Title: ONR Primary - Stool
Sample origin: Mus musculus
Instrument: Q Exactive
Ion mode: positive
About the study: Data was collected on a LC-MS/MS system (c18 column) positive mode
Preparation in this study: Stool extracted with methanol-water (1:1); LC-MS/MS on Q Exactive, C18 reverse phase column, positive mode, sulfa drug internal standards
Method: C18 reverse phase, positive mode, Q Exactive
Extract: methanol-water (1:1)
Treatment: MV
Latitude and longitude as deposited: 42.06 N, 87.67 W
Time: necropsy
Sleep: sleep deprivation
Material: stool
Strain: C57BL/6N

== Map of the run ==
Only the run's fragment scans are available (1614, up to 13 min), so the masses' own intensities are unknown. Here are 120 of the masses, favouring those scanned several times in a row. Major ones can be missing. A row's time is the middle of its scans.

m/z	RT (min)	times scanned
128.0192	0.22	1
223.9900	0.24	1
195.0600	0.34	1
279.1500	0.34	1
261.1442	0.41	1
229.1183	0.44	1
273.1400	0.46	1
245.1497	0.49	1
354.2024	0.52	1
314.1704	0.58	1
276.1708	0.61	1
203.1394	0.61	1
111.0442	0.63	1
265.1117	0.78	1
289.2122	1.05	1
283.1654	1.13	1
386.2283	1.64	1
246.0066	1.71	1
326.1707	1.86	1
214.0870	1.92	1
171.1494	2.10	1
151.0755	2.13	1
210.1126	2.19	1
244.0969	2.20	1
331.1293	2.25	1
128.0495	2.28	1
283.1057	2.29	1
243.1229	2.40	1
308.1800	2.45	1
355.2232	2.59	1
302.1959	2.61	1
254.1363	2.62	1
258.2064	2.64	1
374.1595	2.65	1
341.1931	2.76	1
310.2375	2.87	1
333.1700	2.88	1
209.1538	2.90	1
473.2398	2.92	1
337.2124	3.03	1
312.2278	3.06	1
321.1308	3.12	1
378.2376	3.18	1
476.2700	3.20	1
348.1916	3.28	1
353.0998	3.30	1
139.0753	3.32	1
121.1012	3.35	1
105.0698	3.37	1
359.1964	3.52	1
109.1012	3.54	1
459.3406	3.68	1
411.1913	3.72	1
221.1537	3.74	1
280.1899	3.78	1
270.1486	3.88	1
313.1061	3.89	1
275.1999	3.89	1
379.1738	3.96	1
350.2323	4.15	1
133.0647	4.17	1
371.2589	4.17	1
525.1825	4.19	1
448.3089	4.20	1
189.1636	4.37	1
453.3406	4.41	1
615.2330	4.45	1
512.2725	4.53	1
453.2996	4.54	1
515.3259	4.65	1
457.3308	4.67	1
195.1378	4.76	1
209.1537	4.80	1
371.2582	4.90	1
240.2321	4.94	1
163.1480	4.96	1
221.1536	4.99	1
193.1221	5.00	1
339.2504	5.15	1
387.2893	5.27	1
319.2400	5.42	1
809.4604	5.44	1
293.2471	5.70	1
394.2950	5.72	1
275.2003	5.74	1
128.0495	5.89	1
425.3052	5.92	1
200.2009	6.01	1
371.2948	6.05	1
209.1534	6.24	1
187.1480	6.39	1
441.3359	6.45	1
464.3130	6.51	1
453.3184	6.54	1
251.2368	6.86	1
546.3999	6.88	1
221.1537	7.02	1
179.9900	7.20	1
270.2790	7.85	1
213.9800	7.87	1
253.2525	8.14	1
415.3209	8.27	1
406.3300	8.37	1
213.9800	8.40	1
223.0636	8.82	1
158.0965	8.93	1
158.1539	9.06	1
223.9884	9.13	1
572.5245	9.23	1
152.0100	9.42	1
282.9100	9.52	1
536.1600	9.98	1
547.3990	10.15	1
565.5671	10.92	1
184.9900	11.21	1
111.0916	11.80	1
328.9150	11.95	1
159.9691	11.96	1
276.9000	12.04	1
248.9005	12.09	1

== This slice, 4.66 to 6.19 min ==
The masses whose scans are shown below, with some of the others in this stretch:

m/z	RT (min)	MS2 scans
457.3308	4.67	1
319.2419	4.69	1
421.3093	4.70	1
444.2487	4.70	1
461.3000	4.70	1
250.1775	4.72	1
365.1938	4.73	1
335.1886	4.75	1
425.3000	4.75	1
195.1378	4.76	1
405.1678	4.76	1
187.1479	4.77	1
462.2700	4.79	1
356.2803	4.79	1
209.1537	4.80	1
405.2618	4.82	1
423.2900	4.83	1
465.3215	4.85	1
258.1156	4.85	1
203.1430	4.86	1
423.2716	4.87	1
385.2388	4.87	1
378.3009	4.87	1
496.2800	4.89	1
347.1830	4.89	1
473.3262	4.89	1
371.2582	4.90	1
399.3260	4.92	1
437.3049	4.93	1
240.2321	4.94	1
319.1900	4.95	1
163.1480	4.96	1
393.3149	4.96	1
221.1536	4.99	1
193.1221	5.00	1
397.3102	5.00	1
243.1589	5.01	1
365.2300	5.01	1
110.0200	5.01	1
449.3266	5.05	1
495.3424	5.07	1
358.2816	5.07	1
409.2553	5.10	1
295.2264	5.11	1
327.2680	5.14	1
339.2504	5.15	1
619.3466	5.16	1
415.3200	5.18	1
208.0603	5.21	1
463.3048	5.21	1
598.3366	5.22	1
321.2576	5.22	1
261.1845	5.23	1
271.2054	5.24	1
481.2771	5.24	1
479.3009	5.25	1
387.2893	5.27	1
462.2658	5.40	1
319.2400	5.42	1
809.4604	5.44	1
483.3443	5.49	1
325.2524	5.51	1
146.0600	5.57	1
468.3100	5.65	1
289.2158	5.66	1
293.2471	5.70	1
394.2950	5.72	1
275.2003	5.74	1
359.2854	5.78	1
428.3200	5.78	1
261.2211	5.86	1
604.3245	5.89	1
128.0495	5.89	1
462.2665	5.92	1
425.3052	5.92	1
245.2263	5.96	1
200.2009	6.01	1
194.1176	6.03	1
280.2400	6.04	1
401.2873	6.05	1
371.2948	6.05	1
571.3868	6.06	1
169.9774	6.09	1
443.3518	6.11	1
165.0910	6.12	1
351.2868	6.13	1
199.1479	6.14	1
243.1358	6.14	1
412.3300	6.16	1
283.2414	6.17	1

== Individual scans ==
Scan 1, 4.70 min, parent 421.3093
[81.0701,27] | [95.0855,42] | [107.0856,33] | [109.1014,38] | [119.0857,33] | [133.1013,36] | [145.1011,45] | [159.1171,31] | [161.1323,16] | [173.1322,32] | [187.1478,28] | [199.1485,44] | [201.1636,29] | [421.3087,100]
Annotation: By mass alone: 173.1322 C13H17+, 161.1323 C12H17+, 159.1171 C12H15+, 145.1011 C11H13+, 133.1013 C10H13+, 119.0857 C9H11+, 109.1014 C8H13+, 107.0856 C8H11+, 95.0855 C7H11+, 81.0701 C6H9+. No formula scored well. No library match.

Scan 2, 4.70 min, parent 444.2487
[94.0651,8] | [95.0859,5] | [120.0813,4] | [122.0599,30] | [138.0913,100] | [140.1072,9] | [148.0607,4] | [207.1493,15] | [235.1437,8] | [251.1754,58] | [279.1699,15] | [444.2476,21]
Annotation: By mass alone: 140.1072 C8H14NO+, 138.0913 C8H12NO+, 94.0651 C6H8N+. Candidate ion formulas, none certain: C24H34N3O5+, score 0.45. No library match.

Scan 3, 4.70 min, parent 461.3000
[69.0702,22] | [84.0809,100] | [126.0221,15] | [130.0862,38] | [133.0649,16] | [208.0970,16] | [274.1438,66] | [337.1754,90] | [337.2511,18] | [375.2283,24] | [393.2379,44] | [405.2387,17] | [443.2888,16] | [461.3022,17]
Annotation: C26H41N2O5+; most likely C26H40N2O5 as [M+H]+. No structure assigned.
Peak assignments: 69.0702 C5H9+ | 84.0809 C5H10N+ | 130.0862 C6H12NO2+ | 133.0649 C9H9O+ | 208.0970 C11H14NO3+ | 274.1438 C16H20NO3+ | 337.1754 C17H25N2O5+ | 337.2511 C24H33O+ | 375.2283 C21H31N2O4+ loss of C5H10O | 393.2379 C21H33N2O5+ loss of C5H8 | 405.2387 C22H33N2O5+ loss of C4H8 | 443.2888 C26H39N2O4+ loss of H2O | 461.3022 precursor

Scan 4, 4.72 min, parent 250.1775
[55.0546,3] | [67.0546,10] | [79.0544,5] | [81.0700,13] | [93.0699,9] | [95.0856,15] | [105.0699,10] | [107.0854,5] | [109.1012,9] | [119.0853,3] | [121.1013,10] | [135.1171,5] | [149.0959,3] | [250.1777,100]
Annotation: C13H25NNaO2+; most likely C13H25NO2 as [M+Na]+. No structure assigned. Another ion of the same compound would help confirm this.
Peak assignments: 55.0546 C4H7+ | 67.0546 C5H7+ | 79.0544 C6H7+ | 81.0700 C6H9+ | 93.0699 C7H9+ | 95.0856 C7H11+ | 105.0699 C8H9+ | 107.0854 C8H11+ | 109.1012 C8H13+ | 119.0853 C9H11+ | 121.1013 C9H13+ | 135.1171 C10H15+ | 149.0959 C10H13O+ | 250.1777 precursor

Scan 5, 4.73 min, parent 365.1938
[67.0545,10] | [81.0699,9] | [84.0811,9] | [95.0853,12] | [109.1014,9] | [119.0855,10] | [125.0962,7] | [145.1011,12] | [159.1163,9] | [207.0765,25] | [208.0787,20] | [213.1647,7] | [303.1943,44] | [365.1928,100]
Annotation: By mass alone: 159.1163 C12H15+, 145.1011 C11H13+, 125.0962 C8H13O+, 119.0855 C9H11+, 109.1014 C8H13+, 95.0853 C7H11+, 84.0811 C5H10N+, 81.0699 C6H9+, 67.0545 C5H7+. No formula scored well. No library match.

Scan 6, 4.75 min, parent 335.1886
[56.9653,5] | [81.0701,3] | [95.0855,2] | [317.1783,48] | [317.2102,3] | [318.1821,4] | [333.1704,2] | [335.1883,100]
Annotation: Best ion formula, uncertain: C19H28ClN2O+. This scan alone may not settle the call.
Peak assignments: 81.0701 C6H9+ | 95.0855 C7H11+ | 317.1783 C19H26ClN2+ loss of H2O | 335.1883 precursor

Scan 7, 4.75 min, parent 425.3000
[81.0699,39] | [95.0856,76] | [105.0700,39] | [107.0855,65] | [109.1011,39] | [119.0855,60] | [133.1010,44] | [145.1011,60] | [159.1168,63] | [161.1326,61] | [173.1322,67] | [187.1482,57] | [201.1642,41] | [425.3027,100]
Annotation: Formula only (level 4): C23H40N2O5, [M+H]+.
Peak assignments: 81.0699 C6H9+ | 95.0856 C7H11+ | 105.0700 C8H9+ | 107.0855 C8H11+ | 109.1011 C8H13+ | 119.0855 C9H11+ | 133.1010 C10H13+ | 145.1011 C11H13+ | 159.1168 C12H15+ | 161.1326 C12H17+ | 173.1322 C13H17+ | 187.1482 C14H19+ | 201.1642 C15H21+ | 425.3027 precursor

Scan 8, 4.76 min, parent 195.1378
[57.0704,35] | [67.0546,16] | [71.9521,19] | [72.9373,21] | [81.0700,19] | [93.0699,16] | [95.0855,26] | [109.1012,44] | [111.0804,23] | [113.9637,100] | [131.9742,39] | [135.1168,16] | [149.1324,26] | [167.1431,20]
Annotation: C12H19O2+; most likely C12H18O2 as [M+H]+. No structure assigned.
Peak assignments: 57.0704 C4H9+ | 67.0546 C5H7+ | 81.0700 C6H9+ | 93.0699 C7H9+ | 95.0855 C7H11+ | 109.1012 C8H13+ loss of C4H6O2 | 111.0804 C7H11O+ loss of C5H8O | 135.1168 C10H15+ loss of C2H4O2 | 149.1324 C11H17+ loss of CH2O2 | 167.1431 C11H19O+ loss of CO

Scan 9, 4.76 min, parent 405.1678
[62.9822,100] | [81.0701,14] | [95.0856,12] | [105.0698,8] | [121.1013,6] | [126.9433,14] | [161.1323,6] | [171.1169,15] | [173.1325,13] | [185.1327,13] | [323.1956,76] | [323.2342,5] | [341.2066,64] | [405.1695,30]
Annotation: By mass alone: 173.1325 C13H17+, 171.1169 C13H15+, 161.1323 C12H17+, 121.1013 C9H13+, 105.0698 C8H9+, 95.0856 C7H11+, 81.0701 C6H9+. No formula scored well. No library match.

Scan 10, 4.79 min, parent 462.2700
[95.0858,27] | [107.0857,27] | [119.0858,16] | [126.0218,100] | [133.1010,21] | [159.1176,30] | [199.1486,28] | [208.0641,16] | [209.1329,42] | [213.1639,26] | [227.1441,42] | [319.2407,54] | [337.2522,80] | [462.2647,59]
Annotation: Best ion formula, uncertain: C26H40NO4S+.
Peak assignments: 95.0858 C7H11+ | 107.0857 C8H11+ | 119.0858 C9H11+ | 126.0218 C2H8NO3S+ | 133.1010 C10H13+ | 159.1176 C12H15+ | 199.1486 C15H19+ | 208.0641 C7H14NO4S+ | 209.1329 C16H17+ | 213.1639 C16H21+ | 227.1441 C16H19O+ | 319.2407 C24H31+ | 337.2522 C24H33O+ | 462.2647 precursor

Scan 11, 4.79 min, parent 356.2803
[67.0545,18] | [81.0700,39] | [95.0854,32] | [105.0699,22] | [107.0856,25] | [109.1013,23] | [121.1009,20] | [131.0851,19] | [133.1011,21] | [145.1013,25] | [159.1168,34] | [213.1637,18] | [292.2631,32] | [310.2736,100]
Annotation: C20H38NO4+; most likely C20H37NO4 as [M+H]+. No structure assigned. This scan alone may not settle the call.
Ranked candidates for C20H37NO4 [M+H]+: 18-(carboxymethylamino)octadec-9-enoic acid, O=C(O)CCCCCCCC=CCCCCCCCCNCC(=O)O 6% | NC(CCCCCCCCC=CCCCCCCCC(=O)O)C(=O)O (in silico) 5% | something else 89%
Peak assignments: 67.0545 C5H7+ | 81.0700 C6H9+ | 95.0854 C7H11+ | 105.0699 C8H9+ | 107.0856 C8H11+ | 109.1013 C8H13+ | 121.1009 C9H13+ | 131.0851 C10H11+ | 133.1011 C10H13+ | 145.1013 C11H13+ | 159.1168 C12H15+ | 292.2631 C19H34NO+ loss of CH2O2 + H2O | 310.2736 C19H36NO2+ loss of CH2O2

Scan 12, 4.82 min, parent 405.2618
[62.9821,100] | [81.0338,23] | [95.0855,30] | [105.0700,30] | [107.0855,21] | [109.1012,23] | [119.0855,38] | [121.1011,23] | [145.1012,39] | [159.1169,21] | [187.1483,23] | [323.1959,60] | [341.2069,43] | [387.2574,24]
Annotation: C24H37O5+; most likely C24H36O5 as [M+H]+. No structure assigned. Likely class: Steroids and steroid derivatives. This scan alone may not settle the call.
Ranked candidates for C24H36O5 [M+H]+: 6,7-diketolithocholic acid, CC(CCC(=O)O)C1CCC2C3C(=O)C(=O)C4CC(O)CCC4(C)C3CCC12C 4% | CC(CCC(=O)O)C1CCC2C3CCC4CC(O)C(=O)C(=O)C4(C)C3CCC12C 3% | 2beta,3beta-Dihydroxy-6-oxo-5alpha-chol-7-en-24-oic acid, CC(CCC(=O)O)C1CCC2C3=CC(=O)C4CC(O)C(O)CC4(C)C3CCC21C 3% | something else 90%
Peak assignments: 81.0338 C5H5O+ | 95.0855 C7H11+ | 105.0700 C8H9+ | 107.0855 C8H11+ | 109.1012 C8H13+ | 119.0855 C9H11+ | 121.1011 C9H13+ | 145.1012 C11H13+ | 159.1169 C12H15+ | 187.1483 C14H19+

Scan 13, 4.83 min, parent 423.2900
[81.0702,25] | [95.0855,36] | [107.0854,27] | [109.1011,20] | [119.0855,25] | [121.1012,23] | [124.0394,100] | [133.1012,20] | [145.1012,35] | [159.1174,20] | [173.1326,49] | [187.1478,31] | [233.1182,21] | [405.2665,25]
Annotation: The ion is C28H39O3+. This scan alone may not settle the call.
Peak assignments: 81.0702 C6H9+ | 95.0855 C7H11+ | 107.0854 C8H11+ | 109.1011 C8H13+ | 119.0855 C9H11+ | 121.1012 C9H13+ | 133.1012 C10H13+ | 145.1012 C11H13+ | 159.1174 C12H15+ | 173.1326 C13H17+ | 187.1478 C14H19+ | 233.1182 C14H17O3+

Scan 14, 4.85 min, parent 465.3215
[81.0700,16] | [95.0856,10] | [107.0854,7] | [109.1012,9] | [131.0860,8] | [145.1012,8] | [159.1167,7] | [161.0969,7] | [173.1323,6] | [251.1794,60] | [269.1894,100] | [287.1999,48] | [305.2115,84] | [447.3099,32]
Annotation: C27H45O6+; most likely C27H44O6 as [M+H]+. No structure assigned. Likely class: Steroids and steroid derivatives.
Ranked candidates for C27H44O6 [M+H]+: atroviolacegenin, CC1C2C(CC3C4CC(O)C5CC(O)C(O)CC5(C)C4CCC32C)OC12CCC(CO)CO2 24% | something else 76%
Peak assignments: 81.0700 C6H9+ | 95.0856 C7H11+ | 107.0854 C8H11+ | 109.1012 C8H13+ | 131.0860 C10H11+ | 145.1012 C11H13+ | 159.1167 C12H15+ | 161.0969 C11H13O+ | 173.1323 C13H17+ | 251.1794 C19H23+ | 287.1999 C19H27O2+ | 305.2115 C19H29O3+ | 447.3099 C27H43O5+ loss of H2O

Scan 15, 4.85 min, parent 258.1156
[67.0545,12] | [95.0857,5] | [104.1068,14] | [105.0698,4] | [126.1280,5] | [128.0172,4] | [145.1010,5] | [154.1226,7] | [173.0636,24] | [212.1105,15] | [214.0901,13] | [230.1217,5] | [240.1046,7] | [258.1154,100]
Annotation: The ion is C12H20NO3S+. Likely class: Carboxylic acids and derivatives.
Peak assignments: 67.0545 C5H7+ | 95.0857 C7H11+ | 104.1068 C5H14NO+ | 105.0698 C8H9+ | 126.1280 C8H16N+ | 128.0172 C5H6NOS+ | 145.1010 C11H13+ | 154.1226 C9H16NO+ | 173.0636 C8H13O2S+ loss of C4H7NO | 212.1105 C11H18NOS+ loss of CH2O2 | 214.0901 C10H16NO2S+ loss of C2H4O | 230.1217 C11H20NO2S+ loss of CO | 240.1046 C12H18NO2S+ loss of H2O | 258.1154 precursor

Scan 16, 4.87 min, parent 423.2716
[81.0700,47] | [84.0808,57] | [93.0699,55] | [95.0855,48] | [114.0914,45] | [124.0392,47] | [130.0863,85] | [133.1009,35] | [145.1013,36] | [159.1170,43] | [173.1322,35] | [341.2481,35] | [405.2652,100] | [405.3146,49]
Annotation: By mass alone: 173.1322 C13H17+, 159.1170 C12H15+, 145.1013 C11H13+, 133.1009 C10H13+, 130.0863 C6H12NO2+, 114.0914 C6H12NO+, 95.0855 C7H11+, 93.0699 C7H9+, 84.0808 C5H10N+, 81.0700 C6H9+. No formula scored well. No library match.

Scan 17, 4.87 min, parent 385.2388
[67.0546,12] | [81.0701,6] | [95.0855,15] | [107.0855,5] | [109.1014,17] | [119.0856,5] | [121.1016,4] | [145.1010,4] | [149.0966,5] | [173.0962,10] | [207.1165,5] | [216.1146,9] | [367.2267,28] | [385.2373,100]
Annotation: The ion is C24H33O4+. This scan alone may not settle the call.
Peak assignments: 67.0546 C5H7+ | 81.0701 C6H9+ | 95.0855 C7H11+ | 107.0855 C8H11+ | 109.1014 C8H13+ | 119.0856 C9H11+ | 121.1016 C9H13+ | 145.1010 C11H13+ | 149.0966 C10H13O+ | 173.0962 C12H13O+ | 207.1165 C16H15+ | 216.1146 C14H16O2+• | 367.2267 C24H31O3+ loss of H2O | 385.2373 precursor

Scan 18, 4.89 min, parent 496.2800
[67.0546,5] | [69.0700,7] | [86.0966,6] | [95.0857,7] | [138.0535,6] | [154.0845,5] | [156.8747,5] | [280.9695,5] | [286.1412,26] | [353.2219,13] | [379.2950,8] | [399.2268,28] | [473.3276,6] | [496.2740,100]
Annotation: By mass alone: 95.0857 C7H11+, 86.0966 C5H12N+, 69.0700 C5H9+, 67.0546 C5H7+. No formula scored well. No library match.

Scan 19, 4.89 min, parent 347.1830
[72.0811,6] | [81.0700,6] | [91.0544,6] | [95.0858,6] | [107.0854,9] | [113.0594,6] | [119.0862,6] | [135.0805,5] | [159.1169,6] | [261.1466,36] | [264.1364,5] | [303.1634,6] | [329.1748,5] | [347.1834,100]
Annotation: Best ion formula, uncertain: C18H28NaO5+. This scan alone may not settle the call.
Peak assignments: 81.0700 C6H9+ | 91.0544 C7H7+ | 95.0858 C7H11+ | 107.0854 C8H11+ | 113.0594 C6H9O2+ | 119.0862 C9H11+ | 135.0805 C9H11O+ | 159.1169 C12H15+ | 261.1466 C14H22NaO3+ loss of C4H6O2 | 264.1364 C15H20O4+• | 347.1834 precursor

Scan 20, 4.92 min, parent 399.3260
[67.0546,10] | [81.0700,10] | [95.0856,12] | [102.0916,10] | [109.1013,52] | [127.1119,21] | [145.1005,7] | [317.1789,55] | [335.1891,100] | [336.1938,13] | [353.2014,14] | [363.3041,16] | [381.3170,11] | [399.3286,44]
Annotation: The ion is C27H43O2+.

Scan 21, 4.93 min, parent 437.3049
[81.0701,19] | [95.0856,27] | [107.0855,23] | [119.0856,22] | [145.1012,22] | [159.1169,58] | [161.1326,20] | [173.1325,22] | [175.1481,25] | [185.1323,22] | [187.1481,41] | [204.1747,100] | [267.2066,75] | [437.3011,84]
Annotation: By mass alone: 173.1325 C13H17+, 161.1326 C12H17+, 159.1169 C12H15+, 145.1012 C11H13+, 119.0856 C9H11+, 107.0855 C8H11+, 95.0856 C7H11+, 81.0701 C6H9+. No formula scored well. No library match.

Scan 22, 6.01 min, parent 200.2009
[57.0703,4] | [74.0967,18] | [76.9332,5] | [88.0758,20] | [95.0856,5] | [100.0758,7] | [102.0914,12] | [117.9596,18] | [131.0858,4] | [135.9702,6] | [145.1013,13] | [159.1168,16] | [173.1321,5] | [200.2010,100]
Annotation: C12H26NO+; most likely C12H25NO as [M+H]+. No structure assigned.

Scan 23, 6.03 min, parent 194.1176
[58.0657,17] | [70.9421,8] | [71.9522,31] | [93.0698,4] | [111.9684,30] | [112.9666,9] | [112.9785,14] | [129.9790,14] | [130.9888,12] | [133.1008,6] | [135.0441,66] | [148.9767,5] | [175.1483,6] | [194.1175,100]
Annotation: C11H16NO2+; most likely C11H16NO2 as [M]+. No structure assigned.

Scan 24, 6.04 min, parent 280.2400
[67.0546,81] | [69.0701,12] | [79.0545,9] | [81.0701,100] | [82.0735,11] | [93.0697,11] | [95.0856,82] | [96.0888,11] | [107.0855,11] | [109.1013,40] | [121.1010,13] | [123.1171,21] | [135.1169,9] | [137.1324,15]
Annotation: By mass alone: 137.1324 C10H17+, 135.1169 C10H15+, 123.1171 C9H15+, 121.1010 C9H13+, 109.1013 C8H13+, 107.0855 C8H11+, 95.0856 C7H11+, 93.0697 C7H9+, 81.0701 C6H9+, 79.0545 C6H7+, 69.0701 C5H9+, 67.0546 C5H7+. No formula scored well. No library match.

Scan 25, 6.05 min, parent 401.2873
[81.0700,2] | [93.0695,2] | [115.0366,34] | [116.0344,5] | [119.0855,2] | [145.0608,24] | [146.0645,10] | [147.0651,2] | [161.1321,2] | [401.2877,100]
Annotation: Best ion formula, uncertain: C20H42NaO6+. This scan alone may not settle the call.

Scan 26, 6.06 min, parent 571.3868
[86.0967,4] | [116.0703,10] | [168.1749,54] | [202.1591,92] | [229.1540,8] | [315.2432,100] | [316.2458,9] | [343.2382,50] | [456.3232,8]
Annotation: By mass alone: 168.1749 C11H22N+, 116.0703 C5H10NO2+. No formula scored well. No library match.

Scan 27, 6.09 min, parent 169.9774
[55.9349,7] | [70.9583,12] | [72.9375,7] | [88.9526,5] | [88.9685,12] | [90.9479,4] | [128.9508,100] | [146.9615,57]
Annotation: Reads as inorganic or metal-containing ion.

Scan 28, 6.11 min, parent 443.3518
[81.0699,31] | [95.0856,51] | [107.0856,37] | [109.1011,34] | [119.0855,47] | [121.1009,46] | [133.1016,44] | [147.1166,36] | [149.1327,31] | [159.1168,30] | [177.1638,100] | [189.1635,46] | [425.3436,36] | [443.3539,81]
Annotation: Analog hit: Soyaspongenol C | CC1(C)C=CC2(C)CCC3(C)C(=CCC4C5(C)CCC(O)C(C)(CO)C5CCC43C)C2C1 | [M+H]+ | delta +1.9793 | +O -CH2. Formula C29H46O3, [M+H]+. The scaffold is a hypothesis.
Peak assignments: 81.0699 C6H9+ | 95.0856 C7H11+ | 107.0856 C8H11+ | 109.1011 C8H13+ | 119.0855 C9H11+ | 121.1009 C9H13+ | 133.1016 C10H13+ | 147.1166 C11H15+ | 149.1327 C11H17+ | 159.1168 C12H15+ | 177.1638 C13H21+ | 189.1635 C14H21+ | 425.3436 C29H45O2+ loss of H2O | 443.3539 precursor

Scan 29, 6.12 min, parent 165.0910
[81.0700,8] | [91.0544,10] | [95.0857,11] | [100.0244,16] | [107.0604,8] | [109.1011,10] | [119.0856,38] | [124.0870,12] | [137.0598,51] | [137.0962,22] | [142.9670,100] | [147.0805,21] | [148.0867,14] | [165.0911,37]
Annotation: C10H13O2+; most likely C10H12O2 as [M+H]+. No structure assigned.
Ranked candidates for C10H12O2 [M+H]+: Thymoquinone, CC1=CC(=O)C(C(C)C)=CC1=O 26% | 3-methyl-6-propan-2-ylcyclohexa-3,5-diene-1,2-dione, CC1=CC=C(C(C)C)C(=O)C1=O 9% | 2-methyl-6-propan-2-ylcyclohexa-2,5-diene-1,4-dione, CC1=CC(=O)C=C(C(C)C)C1=O 7% | 2-ethylidene-4-propan-2-ylcyclopent-4-ene-1,3-dione, CC=C1C(=O)C=C(C(C)C)C1=O 5% | 2,6-dimethyl-2,3-dihydro-1-benzofuran-4-ol, Cc1cc(O)c2c(c1)OC(C)C2 4% | something else 49%
Peak assignments: 81.0700 C6H9+ loss of C4H4O2 | 91.0544 C7H7+ loss of C3H6O2 | 95.0857 C7H11+ loss of C3H2O2 | 109.1011 C8H13+ loss of C2O2 | 119.0856 C9H11+ loss of CH2O2 | 137.0598 C8H9O2+ loss of C2H4 | 137.0962 C9H13O+ loss of CO | 147.0805 C10H11O+ loss of H2O | 165.0911 precursor

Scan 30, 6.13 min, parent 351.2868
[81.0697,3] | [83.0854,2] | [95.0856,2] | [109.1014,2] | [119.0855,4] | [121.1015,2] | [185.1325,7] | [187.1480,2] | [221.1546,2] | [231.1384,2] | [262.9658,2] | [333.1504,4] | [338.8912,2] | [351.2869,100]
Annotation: Best ion formula, uncertain: C20H40NaO3+. This scan alone may not settle the call.

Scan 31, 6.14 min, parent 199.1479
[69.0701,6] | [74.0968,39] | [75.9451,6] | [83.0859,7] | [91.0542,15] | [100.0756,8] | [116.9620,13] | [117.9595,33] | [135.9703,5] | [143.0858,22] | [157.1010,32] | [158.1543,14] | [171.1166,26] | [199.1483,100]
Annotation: Best ion formula, uncertain: C15H19+.

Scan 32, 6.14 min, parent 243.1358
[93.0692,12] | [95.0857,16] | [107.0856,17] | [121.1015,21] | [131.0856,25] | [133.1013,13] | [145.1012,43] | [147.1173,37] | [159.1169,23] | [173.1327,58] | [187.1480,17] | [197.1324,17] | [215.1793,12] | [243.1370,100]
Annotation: Best ion formula, uncertain: C14H20NaO2+.
Peak assignments: 93.0692 C7H9+ | 95.0857 C7H11+ | 107.0856 C8H11+ | 121.1015 C9H13+ | 131.0856 C10H11+ | 133.1013 C10H13+ | 145.1012 C11H13+ loss of C3H7NaO2 | 147.1173 C11H15+ loss of C3H5NaO2 | 159.1169 C12H15+ loss of C2H5NaO2 | 173.1327 C13H17+ loss of CH3NaO2 | 243.1370 precursor

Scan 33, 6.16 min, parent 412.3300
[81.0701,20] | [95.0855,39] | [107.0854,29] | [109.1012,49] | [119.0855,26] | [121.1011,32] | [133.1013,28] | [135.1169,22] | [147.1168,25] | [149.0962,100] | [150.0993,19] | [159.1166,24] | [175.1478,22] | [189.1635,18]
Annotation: By mass alone: 159.1166 C12H15+, 149.0962 C10H13O+, 147.1168 C11H15+, 135.1169 C10H15+, 133.1013 C10H13+, 121.1011 C9H13+, 119.0855 C9H11+, 109.1012 C8H13+, 107.0854 C8H11+, 95.0855 C7H11+, 81.0701 C6H9+. No formula scored well. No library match.

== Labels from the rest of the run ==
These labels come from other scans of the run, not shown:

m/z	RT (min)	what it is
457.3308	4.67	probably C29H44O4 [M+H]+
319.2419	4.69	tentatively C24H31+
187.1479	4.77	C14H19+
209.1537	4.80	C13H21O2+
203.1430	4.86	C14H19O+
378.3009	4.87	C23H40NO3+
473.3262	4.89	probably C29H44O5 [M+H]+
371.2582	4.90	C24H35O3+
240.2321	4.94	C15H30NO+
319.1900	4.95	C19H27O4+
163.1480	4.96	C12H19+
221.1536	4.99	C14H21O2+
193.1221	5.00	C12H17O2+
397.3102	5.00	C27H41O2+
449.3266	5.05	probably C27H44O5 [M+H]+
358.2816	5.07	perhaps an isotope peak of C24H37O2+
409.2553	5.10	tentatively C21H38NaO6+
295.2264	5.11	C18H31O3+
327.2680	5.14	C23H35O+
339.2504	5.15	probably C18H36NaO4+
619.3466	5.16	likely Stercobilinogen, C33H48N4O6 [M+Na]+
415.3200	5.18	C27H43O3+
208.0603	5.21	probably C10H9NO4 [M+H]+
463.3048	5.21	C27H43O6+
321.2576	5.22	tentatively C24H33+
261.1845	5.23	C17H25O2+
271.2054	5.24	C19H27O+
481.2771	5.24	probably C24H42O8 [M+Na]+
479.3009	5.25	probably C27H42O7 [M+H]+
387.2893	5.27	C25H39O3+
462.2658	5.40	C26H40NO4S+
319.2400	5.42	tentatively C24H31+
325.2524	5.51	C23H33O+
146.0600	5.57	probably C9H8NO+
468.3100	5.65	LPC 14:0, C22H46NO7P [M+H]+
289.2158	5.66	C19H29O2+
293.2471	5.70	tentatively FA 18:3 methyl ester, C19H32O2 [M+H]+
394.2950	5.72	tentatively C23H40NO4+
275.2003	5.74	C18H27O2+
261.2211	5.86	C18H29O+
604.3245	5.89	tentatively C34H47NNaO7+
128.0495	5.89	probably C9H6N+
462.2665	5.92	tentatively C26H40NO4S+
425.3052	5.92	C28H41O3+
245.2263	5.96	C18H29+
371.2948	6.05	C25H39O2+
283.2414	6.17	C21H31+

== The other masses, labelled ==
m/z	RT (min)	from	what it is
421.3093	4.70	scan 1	unknown
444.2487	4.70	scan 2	unknown
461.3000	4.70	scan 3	probably C26H40N2O5 [M+H]+
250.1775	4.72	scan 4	probably C13H25NO2 [M+Na]+
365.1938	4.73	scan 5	unknown
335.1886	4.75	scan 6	tentatively C19H28ClN2O+
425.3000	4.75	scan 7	probably C23H40N2O5 [M+H]+
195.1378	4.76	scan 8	probably C12H18O2 [M+H]+
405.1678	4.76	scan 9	unknown
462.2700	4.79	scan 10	tentatively C26H40NO4S+
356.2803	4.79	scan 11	probably C20H37NO4 [M+H]+
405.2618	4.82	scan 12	probably C24H36O5 [M+H]+
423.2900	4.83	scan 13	probably C28H39O3+
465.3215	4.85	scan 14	probably C27H44O6 [M+H]+
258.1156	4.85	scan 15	C12H20NO3S+
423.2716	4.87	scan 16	unknown
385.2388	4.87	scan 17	probably C24H33O4+
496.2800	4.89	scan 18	unknown
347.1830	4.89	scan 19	tentatively C18H28NaO5+
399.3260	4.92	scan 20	probably C27H43O2+
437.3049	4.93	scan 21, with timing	probably [M+H-2H2O]+ of the molecule that gives 473.3262 (C29H44O5)
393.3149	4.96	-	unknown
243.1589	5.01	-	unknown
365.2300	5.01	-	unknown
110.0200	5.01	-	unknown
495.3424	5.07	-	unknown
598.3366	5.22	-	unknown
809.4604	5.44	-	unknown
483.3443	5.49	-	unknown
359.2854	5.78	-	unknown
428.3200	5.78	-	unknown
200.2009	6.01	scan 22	probably C12H25NO [M+H]+
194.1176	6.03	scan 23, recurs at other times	probably C11H16NO2 [M]+ (perhaps background, or a peak's tail)
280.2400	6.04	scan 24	unknown
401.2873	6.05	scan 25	tentatively C20H42NaO6+
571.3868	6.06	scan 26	unknown
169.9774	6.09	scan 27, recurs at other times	probably an inorganic or metal-containing ion (perhaps background, or a peak's tail)
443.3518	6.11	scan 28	probably C29H46O3 [M+H]+
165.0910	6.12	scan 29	probably C10H12O2 [M+H]+
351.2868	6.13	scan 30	tentatively C20H40NaO3+
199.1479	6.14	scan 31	tentatively C15H19+
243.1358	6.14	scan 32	tentatively C14H20NaO2+
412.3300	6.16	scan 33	unknown

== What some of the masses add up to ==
- At 4.89 min, 2 masses probably come from one molecule, C29H44O5: 473.3262 [M+H]+ and 437.3049 [M+H-2H2O]+.